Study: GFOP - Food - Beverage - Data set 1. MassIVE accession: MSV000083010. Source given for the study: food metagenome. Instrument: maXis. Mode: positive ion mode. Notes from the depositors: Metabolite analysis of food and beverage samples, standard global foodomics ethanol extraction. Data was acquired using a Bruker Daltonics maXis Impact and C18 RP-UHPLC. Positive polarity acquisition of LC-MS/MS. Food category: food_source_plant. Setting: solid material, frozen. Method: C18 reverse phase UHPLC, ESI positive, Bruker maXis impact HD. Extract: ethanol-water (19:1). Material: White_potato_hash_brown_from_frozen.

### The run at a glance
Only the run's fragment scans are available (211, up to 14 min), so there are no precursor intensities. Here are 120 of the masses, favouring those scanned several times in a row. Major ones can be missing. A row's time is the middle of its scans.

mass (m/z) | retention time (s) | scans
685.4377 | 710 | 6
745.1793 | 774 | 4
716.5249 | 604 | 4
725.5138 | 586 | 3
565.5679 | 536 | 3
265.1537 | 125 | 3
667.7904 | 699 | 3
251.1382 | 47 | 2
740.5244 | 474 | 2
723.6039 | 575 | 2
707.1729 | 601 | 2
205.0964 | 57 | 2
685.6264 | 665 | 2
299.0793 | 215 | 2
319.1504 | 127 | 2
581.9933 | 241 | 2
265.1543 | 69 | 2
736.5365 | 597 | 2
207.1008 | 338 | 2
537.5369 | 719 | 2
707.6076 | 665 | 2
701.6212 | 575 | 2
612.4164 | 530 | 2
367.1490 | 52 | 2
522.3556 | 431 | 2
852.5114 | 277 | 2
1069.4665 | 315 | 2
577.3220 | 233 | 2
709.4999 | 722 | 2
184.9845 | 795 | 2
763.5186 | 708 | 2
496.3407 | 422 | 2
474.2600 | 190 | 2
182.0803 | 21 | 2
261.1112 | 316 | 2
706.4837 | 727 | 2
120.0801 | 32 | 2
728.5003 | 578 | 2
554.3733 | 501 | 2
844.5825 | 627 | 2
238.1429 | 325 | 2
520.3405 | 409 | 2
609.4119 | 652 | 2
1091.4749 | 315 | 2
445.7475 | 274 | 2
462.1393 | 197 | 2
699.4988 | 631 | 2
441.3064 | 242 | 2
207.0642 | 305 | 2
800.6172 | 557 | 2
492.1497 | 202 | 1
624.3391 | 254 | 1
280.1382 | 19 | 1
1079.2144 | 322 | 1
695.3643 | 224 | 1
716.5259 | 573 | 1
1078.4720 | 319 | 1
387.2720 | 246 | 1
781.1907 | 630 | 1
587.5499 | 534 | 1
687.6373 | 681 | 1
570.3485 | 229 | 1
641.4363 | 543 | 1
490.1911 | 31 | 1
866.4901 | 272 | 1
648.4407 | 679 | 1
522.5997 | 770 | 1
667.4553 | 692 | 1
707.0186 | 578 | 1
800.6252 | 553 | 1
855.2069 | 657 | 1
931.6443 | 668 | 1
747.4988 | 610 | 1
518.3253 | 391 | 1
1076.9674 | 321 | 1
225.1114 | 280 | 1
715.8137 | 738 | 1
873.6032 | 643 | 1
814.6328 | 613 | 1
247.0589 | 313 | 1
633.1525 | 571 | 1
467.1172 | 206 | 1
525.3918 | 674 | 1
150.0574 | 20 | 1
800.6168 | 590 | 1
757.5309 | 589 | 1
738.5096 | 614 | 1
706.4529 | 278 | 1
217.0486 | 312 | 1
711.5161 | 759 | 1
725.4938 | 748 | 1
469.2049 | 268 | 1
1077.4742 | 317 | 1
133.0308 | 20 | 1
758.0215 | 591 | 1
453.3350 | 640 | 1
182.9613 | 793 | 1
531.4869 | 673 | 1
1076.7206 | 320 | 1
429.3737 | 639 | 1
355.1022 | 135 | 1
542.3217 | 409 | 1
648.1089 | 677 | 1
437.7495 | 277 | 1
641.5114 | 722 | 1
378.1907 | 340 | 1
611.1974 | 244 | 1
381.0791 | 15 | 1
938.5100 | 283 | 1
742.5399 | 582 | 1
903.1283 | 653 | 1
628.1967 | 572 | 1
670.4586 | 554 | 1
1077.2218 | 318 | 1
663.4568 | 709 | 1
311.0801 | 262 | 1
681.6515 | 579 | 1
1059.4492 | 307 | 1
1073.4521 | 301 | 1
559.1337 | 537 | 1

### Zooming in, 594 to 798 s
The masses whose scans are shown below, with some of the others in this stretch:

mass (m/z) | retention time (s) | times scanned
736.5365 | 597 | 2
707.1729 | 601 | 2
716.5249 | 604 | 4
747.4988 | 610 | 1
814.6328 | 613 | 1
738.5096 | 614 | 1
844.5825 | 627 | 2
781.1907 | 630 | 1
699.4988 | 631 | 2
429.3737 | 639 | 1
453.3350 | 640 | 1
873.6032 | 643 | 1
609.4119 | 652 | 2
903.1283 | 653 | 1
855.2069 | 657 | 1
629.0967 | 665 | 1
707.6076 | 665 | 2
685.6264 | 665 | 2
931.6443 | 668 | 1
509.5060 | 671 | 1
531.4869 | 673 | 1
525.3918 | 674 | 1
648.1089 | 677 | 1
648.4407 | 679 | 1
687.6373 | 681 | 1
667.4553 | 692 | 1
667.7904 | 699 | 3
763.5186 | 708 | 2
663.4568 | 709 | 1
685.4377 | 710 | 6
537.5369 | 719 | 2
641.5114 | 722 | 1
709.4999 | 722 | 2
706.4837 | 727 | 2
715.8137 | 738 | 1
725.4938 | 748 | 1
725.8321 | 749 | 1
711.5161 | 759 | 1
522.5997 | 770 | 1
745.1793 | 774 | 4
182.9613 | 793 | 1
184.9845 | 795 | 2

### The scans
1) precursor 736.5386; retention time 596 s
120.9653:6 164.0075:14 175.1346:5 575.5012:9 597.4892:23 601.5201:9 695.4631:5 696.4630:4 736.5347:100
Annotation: A weak lead: HexCer 34:2;O3, C40H75NO9, [M+Na]+. This ion alone may not settle the call. Confidence 0.60.

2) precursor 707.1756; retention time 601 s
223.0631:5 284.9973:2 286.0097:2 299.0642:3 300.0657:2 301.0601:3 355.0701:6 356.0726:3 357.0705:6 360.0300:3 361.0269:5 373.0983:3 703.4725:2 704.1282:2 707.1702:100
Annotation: Reads as siloxane background ion. A better scan would help confirm this. Confidence 0.85.

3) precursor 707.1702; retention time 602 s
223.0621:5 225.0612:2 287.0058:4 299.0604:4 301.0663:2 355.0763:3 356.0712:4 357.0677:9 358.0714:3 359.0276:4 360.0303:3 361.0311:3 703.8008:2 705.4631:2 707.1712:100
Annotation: Reads as siloxane background ion. A better scan would help confirm this. Confidence 0.91.

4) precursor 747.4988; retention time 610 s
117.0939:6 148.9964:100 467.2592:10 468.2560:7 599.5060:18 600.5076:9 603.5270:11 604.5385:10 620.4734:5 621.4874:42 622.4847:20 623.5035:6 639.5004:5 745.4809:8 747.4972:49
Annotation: Ion C41H73NaO8P+, likely [M+Na]+ of C41H73O8P; structure open. Confidence 0.97. Likely class: Glycerophospholipids.
Peak assignments:
- m/z 148.9964 C2H7NaO4P+
- m/z 599.5060 C39H67O4+ (C2H6NaO4P lost)
- m/z 747.4972 C41H73NaO8P+ precursor

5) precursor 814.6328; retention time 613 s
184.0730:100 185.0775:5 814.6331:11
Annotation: Ion C46H89NO8P+, likely [M+H]+ of C46H88NO8P; structure open. Confidence 0.88. Likely class: Glycerophospholipids.

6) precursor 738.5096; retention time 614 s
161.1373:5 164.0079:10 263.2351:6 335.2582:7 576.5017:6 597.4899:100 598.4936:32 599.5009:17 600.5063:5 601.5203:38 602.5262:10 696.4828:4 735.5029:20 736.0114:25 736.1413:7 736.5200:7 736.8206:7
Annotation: Ion formula probably C39H74NNaO8P+. This ion alone may not settle the call.

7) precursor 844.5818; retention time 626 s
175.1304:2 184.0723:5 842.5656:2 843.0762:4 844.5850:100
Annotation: Ion formula probably C49H83NO8P+. Confidence 0.53.
Peak assignments:
- m/z 175.1304 C9H19O3+
- m/z 184.0723 C5H15NO4P+
- m/z 844.5850 C49H83NO8P+ precursor

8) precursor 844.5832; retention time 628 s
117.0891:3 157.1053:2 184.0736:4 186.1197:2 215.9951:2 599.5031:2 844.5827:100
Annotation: Ion formula probably C49H83NO8P+. Confidence 0.57.
Peak assignments:
- m/z 117.0891 C6H13O2+
- m/z 599.5031 C39H67O4+
- m/z 844.5827 C49H83NO8P+ precursor

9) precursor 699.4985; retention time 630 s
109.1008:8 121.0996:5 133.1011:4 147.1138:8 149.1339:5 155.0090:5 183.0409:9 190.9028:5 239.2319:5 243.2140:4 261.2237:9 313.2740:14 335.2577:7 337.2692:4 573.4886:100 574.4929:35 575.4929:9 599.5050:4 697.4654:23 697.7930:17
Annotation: [M+H]+ of C39H71O8P; a weak lead is CCC=CCC=CCC=CCCCCCCCC(=O)OC(COC(=O)CCCCCCCCCCCCCCC)COP(=O)(O)OCC or something close to it. Confidence 0.66. Likely class: Glycerophospholipids.
Peak assignments:
- m/z 109.1008 C8H13+
- m/z 121.0996 C9H13+
- m/z 133.1011 C10H13+
- m/z 155.0090 C3H8O5P+
- m/z 183.0409 C5H12O5P+
- m/z 313.2740 C19H37O3+
- m/z 335.2577 C21H35O3+
- m/z 337.2692 C21H37O3+
- m/z 573.4886 C37H65O4+ (C2H7O4P lost)
- m/z 599.5050 C39H67O4+

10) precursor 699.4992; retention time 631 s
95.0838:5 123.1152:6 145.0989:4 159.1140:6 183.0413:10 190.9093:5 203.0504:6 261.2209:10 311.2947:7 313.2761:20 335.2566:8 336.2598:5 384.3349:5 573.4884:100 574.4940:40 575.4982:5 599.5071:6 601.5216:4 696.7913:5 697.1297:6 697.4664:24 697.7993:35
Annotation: [M+H]+ of C39H71O8P; a weak lead is CCC=CCC=CCC=CCCCCCCCC(=O)OC(COC(=O)CCCCCCCCCCCCCCC)COP(=O)(O)OCC or something close to it. Confidence 0.63. Likely class: Glycerophospholipids.
Peak assignments:
- m/z 95.0838 C7H11+
- m/z 123.1152 C9H15+
- m/z 145.0989 C11H13+
- m/z 261.2209 C18H29O+
- m/z 311.2947 C20H39O2+
- m/z 335.2566 C21H35O3+
- m/z 573.4884 C37H65O4+ (C2H7O4P lost)
- m/z 601.5216 C39H69O4+ (H3PO4 lost)

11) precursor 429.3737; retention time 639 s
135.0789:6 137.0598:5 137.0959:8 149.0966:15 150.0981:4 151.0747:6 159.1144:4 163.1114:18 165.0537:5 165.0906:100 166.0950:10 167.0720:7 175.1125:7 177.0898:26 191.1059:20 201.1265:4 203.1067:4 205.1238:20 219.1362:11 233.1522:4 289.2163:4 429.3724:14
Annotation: Ion formula C29H49O2+; adduct and structure open. A better scan would help confirm this. Confidence 0.94.
Peak assignments:
- m/z 135.0789 C9H11O+
- m/z 137.0598 C8H9O2+
- m/z 137.0959 C9H13O+
- m/z 149.0966 C10H13O+
- m/z 151.0747 C9H11O2+
- m/z 159.1144 C12H15+
- m/z 163.1114 C11H15O+
- m/z 165.0906 C10H13O2+
- m/z 175.1125 C12H15O+
- m/z 177.0898 C11H13O2+
- m/z 191.1059 C12H15O2+
- m/z 201.1265 C14H17O+
- m/z 203.1067 C13H15O2+
- m/z 219.1362 C14H19O2+
- m/z 233.1522 C15H21O2+ (C14H28 lost)
- m/z 289.2163 C19H29O2+ (C10H20 lost)
- m/z 429.3724 C29H49O2+ precursor

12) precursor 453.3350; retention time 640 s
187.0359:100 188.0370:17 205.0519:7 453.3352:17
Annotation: Ion formula probably C28H46NaO3+. Confidence 0.58.
Candidates for C28H46O3 [M+Na]+, with the chance of each:
- Cc1c(O)cc2c(c1C=O)OC(C)(CCCC(C)CCCC(C)CCCC(C)C)CC2, p=0.11
- Cc1cc(O)c(C=O)c2c1OC(C)(CCCC(C)CCCC(C)CCCC(C)C)CC2, p=0.10
- CC(=O)c1c(O)ccc2c1OC(C)(CCCC(C)CCCC(C)CCCC(C)C)CC2, p=0.06
- CC(=O)c1cc2c(cc1O)OC(C)(CCCC(C)CCCC(C)CCCC(C)C)CC2, p=0.04
- not listed, p=0.69

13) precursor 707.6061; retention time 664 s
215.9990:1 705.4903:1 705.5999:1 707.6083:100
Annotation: Ion formula probably C44H84ClN2S+. A better scan would help confirm this.

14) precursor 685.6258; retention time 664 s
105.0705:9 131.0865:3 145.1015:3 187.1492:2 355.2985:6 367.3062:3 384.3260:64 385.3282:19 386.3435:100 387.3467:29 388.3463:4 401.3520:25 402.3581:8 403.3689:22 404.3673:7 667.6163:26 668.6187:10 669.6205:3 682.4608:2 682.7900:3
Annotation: Ion formula probably C44H81N2O3+. Confidence 0.59.
Peak assignments:
- m/z 105.0705 C8H9+
- m/z 355.2985 C25H39O+
- m/z 384.3260 C26H42NO+
- m/z 386.3435 C26H44NO+
- m/z 401.3520 C26H45N2O+
- m/z 403.3689 C26H47N2O+
- m/z 667.6163 C44H79N2O2+ (H2O lost)
Candidates for C44H80N2O3 [M+H]+, with the chance of each:
- CCCCCCCCCCCCCCCCCC(=O)NCc1cccc(CNC(=O)CCCCCCCCCCC(O)CCCCCC)c1, p=0.26
- not listed, p=0.74

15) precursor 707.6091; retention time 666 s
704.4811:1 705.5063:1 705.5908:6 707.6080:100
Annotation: Ion formula probably C44H84ClN2S+. A better scan would help confirm this.

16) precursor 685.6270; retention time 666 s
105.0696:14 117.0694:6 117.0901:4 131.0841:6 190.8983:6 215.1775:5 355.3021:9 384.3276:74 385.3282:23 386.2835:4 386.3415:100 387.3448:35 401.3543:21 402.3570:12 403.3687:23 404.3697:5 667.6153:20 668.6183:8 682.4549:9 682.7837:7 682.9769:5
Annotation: Ion formula probably C44H81N2O3+. Confidence 0.59.
Peak assignments:
- m/z 105.0696 C8H9+
- m/z 117.0694 C9H9+
- m/z 117.0901 C6H13O2+
- m/z 131.0841 C10H11+
- m/z 215.1775 C16H23+
- m/z 384.3276 C26H42NO+
- m/z 386.3415 C26H44NO+
- m/z 401.3543 C26H45N2O+
- m/z 403.3687 C26H47N2O+
- m/z 667.6153 C44H79N2O2+ (H2O lost)
Candidates for C44H80N2O3 [M+H]+, with the chance of each:
- CCCCCCCCCCCCCCCCCC(=O)NCc1cccc(CNC(=O)CCCCCCCCCCC(O)CCCCCC)c1, p=0.26
- not listed, p=0.74

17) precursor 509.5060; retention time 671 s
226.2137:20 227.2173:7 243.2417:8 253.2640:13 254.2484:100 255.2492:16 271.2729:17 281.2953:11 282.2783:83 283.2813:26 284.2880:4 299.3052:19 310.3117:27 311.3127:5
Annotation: [M+H]+ of C32H64N2O2; a weak lead is N-[2-(tetradecanoylamino)ethyl]hexadecanamide, CCCCCCCCCCCCCCCC(=O)NCCNC(=O)CCCCCCCCCCCCC or something close to it. Confidence 0.50. Likely class: Fatty Acyls.
Peak assignments:
- m/z 226.2137 C14H28NO+
- m/z 243.2417 C14H31N2O+
- m/z 253.2640 C16H33N2+
- m/z 254.2484 C16H32NO+
- m/z 271.2729 C16H35N2O+
- m/z 281.2953 C18H37N2+
- m/z 282.2783 C18H36NO+
- m/z 299.3052 C18H39N2O+
- m/z 310.3117 C20H40NO+ (C12H25NO lost)

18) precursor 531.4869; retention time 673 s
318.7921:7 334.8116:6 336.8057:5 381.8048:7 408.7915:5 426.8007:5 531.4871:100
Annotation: Comes out with scan 17, and the two masses fit one molecule, C32H64N2O2, as [M+H]+ there and [M+Na]+ here. That would make the ion C32H64N2NaO2+.

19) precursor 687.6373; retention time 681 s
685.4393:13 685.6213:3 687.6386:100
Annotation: Ion formula C42H84N2NaO3+; adduct and structure open. This ion alone may not settle the call.

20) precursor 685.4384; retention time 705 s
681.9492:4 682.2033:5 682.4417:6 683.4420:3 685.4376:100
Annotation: Ion formula probably C42H63NaO4P+. This ion alone may not settle the call.

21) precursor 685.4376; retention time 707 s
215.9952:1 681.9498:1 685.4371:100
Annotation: Ion formula C42H63NaO4P+; adduct and structure open. This ion alone may not settle the call.

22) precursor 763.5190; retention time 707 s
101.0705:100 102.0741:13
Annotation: Ion formula probably C42H77NaO8P+. This ion alone may not settle the call. Some main peaks are unassigned, so the spectrum may be mixed.

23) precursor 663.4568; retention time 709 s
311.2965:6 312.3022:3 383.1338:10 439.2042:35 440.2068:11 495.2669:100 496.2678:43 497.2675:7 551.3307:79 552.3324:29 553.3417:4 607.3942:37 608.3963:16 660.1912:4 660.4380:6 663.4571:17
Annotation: C42H63O4P, seen as [M+H]+. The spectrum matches Tris(2,4-di-tert-butylphenyl)phosphate, CC(C)(C)c1ccc(OP(=O)(Oc2ccc(C(C)(C)C)cc2C(C)(C)C)Oc2ccc(C(C)(C)C)cc2C(C)(C)C)c(C(C)(C)C)c1 (MSI level 2). Belongs to Organic acids and derivatives / Organic phosphoric acids and derivatives.
Peak assignments:
- m/z 439.2042 C26H32O4P+
- m/z 495.2669 C30H40O4P+ (C12H24 lost)
- m/z 551.3307 C34H48O4P+ (C8H16 lost)
- m/z 607.3942 C38H56O4P+ (C4H8 lost)
- m/z 663.4571 C42H64O4P+ precursor

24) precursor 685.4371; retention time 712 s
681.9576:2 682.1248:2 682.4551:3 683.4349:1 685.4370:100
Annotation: Appears at about the same time as scan 23, and together they fit one molecule, C42H63O4P, as [M+H]+ there and [M+Na]+ here. So this ion is probably C42H63NaO4P+.

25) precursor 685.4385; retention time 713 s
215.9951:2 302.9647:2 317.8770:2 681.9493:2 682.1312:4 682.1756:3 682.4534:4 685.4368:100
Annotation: Appears at about the same time as scan 23, and the two masses fit one molecule, C42H63O4P, as [M+H]+ there and [M+Na]+ here. That would make the ion C42H63NaO4P+.

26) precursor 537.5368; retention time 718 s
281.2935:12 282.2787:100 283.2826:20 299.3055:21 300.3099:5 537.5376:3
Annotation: [M+H]+ of C34H68N2O2; a weak lead is N-[2-(hexadecanoylamino)ethyl]hexadecanamide, CCCCCCCCCCCCCCCC(=O)NCCNC(=O)CCCCCCCCCCCCCCC or something close to it. Confidence 0.68.
Peak assignments:
- m/z 281.2935 C18H37N2+
- m/z 282.2787 C18H36NO+
- m/z 299.3055 C18H39N2O+
- m/z 537.5376 C34H69N2O2+ precursor

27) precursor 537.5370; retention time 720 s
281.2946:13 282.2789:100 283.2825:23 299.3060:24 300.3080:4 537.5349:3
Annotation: [M+H]+ of C34H68N2O2; a weak lead is N-[2-(hexadecanoylamino)ethyl]hexadecanamide, CCCCCCCCCCCCCCCC(=O)NCCNC(=O)CCCCCCCCCCCCCCC or something close to it. Confidence 0.68. Likely class: Fatty Acyls.
Peak assignments:
- m/z 281.2946 C18H37N2+
- m/z 282.2789 C18H36NO+
- m/z 299.3060 C18H39N2O+
- m/z 537.5349 C34H69N2O2+ precursor

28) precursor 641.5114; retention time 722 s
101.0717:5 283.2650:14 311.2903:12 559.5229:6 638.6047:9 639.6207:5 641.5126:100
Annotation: Ion formula probably C41H69O5+.
Peak assignments:
- m/z 283.2650 C18H35O2+
- m/z 311.2903 C20H39O2+
- m/z 641.5126 C41H69O5+ precursor

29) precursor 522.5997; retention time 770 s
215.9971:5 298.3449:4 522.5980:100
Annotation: Ion formula C36H76N+; adduct and structure open. A better scan would help confirm this.

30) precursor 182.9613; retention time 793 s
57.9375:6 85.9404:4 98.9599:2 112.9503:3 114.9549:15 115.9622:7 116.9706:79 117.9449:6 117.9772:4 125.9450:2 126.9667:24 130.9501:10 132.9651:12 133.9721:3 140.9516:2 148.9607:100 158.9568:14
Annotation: Reads as inorganic or metal-containing ion. Confidence 0.80.

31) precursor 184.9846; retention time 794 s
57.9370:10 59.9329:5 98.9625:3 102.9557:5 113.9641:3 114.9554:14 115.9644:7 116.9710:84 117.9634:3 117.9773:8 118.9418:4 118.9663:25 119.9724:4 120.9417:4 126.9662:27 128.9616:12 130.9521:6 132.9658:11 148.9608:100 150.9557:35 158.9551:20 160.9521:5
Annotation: Reads as inorganic or metal-containing ion. Confidence 0.80.

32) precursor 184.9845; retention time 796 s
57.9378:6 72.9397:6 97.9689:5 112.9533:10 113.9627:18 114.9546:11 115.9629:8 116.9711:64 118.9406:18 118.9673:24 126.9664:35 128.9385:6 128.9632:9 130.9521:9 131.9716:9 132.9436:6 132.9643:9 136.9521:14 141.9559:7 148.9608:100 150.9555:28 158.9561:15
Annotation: Reads as inorganic or metal-containing ion. Confidence 0.80.

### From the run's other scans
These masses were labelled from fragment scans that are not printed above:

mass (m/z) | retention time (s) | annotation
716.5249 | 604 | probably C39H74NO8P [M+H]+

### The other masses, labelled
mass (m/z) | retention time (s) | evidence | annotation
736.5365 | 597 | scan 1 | tentatively HexCer 34:2;O3, C40H75NO9 [M+Na]+
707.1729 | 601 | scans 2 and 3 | probably a siloxane background ion
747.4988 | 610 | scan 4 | probably C41H73O8P [M+Na]+
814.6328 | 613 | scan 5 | probably C46H88NO8P [M+H]+
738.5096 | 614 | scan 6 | tentatively C39H74NNaO8P+
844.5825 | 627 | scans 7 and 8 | tentatively C49H83NO8P+
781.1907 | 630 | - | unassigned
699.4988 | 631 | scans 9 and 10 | tentatively CCC=CCC=CCC=CCCCCCCCC(=O)OC(COC(=O)CCCCCCCCCCCCCCC)COP(=O)(O)OCC or an isomer, C39H71O8P [M+H]+
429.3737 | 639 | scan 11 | probably C29H49O2+
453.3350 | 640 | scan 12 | tentatively C28H46NaO3+
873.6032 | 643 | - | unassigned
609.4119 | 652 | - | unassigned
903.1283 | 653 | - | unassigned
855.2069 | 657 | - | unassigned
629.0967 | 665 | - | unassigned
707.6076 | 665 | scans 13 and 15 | tentatively C44H84ClN2S+
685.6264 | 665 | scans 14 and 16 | tentatively C44H81N2O3+
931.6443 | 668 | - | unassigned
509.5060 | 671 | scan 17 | tentatively N-[2-(tetradecanoylamino)ethyl]hexadecanamide or an isomer, C32H64N2O2 [M+H]+, usually a lab contaminant
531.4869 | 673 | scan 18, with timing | probably [M+Na]+ of the molecule that gives 509.5060 (C32H64N2O2), usually a lab contaminant
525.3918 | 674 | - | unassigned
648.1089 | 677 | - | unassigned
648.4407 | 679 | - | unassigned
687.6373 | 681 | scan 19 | probably C42H84N2NaO3+
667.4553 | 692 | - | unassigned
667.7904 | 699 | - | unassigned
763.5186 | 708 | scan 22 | tentatively C42H77NaO8P+ (the spectrum may be mixed)
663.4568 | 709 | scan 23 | putatively Tris(2,4-di-tert-butylphenyl)phosphate, C42H63O4P [M+H]+, usually a lab contaminant
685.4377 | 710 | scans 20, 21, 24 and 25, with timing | probably [M+Na]+ of the molecule that gives 663.4568 (putatively Tris(2,4-di-tert-butylphenyl)phosphate), usually a lab contaminant
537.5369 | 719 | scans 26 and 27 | tentatively N-[2-(hexadecanoylamino)ethyl]hexadecanamide or an isomer, C34H68N2O2 [M+H]+, usually a lab contaminant
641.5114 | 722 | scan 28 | tentatively C41H69O5+
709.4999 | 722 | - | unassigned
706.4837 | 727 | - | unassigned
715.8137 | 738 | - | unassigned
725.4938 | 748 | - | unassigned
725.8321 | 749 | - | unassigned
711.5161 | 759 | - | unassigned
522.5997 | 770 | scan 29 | probably C36H76N+
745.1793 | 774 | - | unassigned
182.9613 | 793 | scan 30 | probably an inorganic or metal-containing ion
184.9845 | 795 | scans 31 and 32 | probably an inorganic or metal-containing ion

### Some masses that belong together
- At 671 s, 2 masses probably come from one molecule, tentatively N-[2-(tetradecanoylamino)ethyl]hexadecanamide or an isomer (C32H64N2O2), usually a lab contaminant: 509.5060 [M+H]+ and 531.4869 [M+Na]+.
- At 709 s, 2 masses probably come from one molecule, putatively Tris(2,4-di-tert-butylphenyl)phosphate (C42H63O4P), usually a lab contaminant: 663.4568 [M+H]+ and 685.4377 [M+Na]+.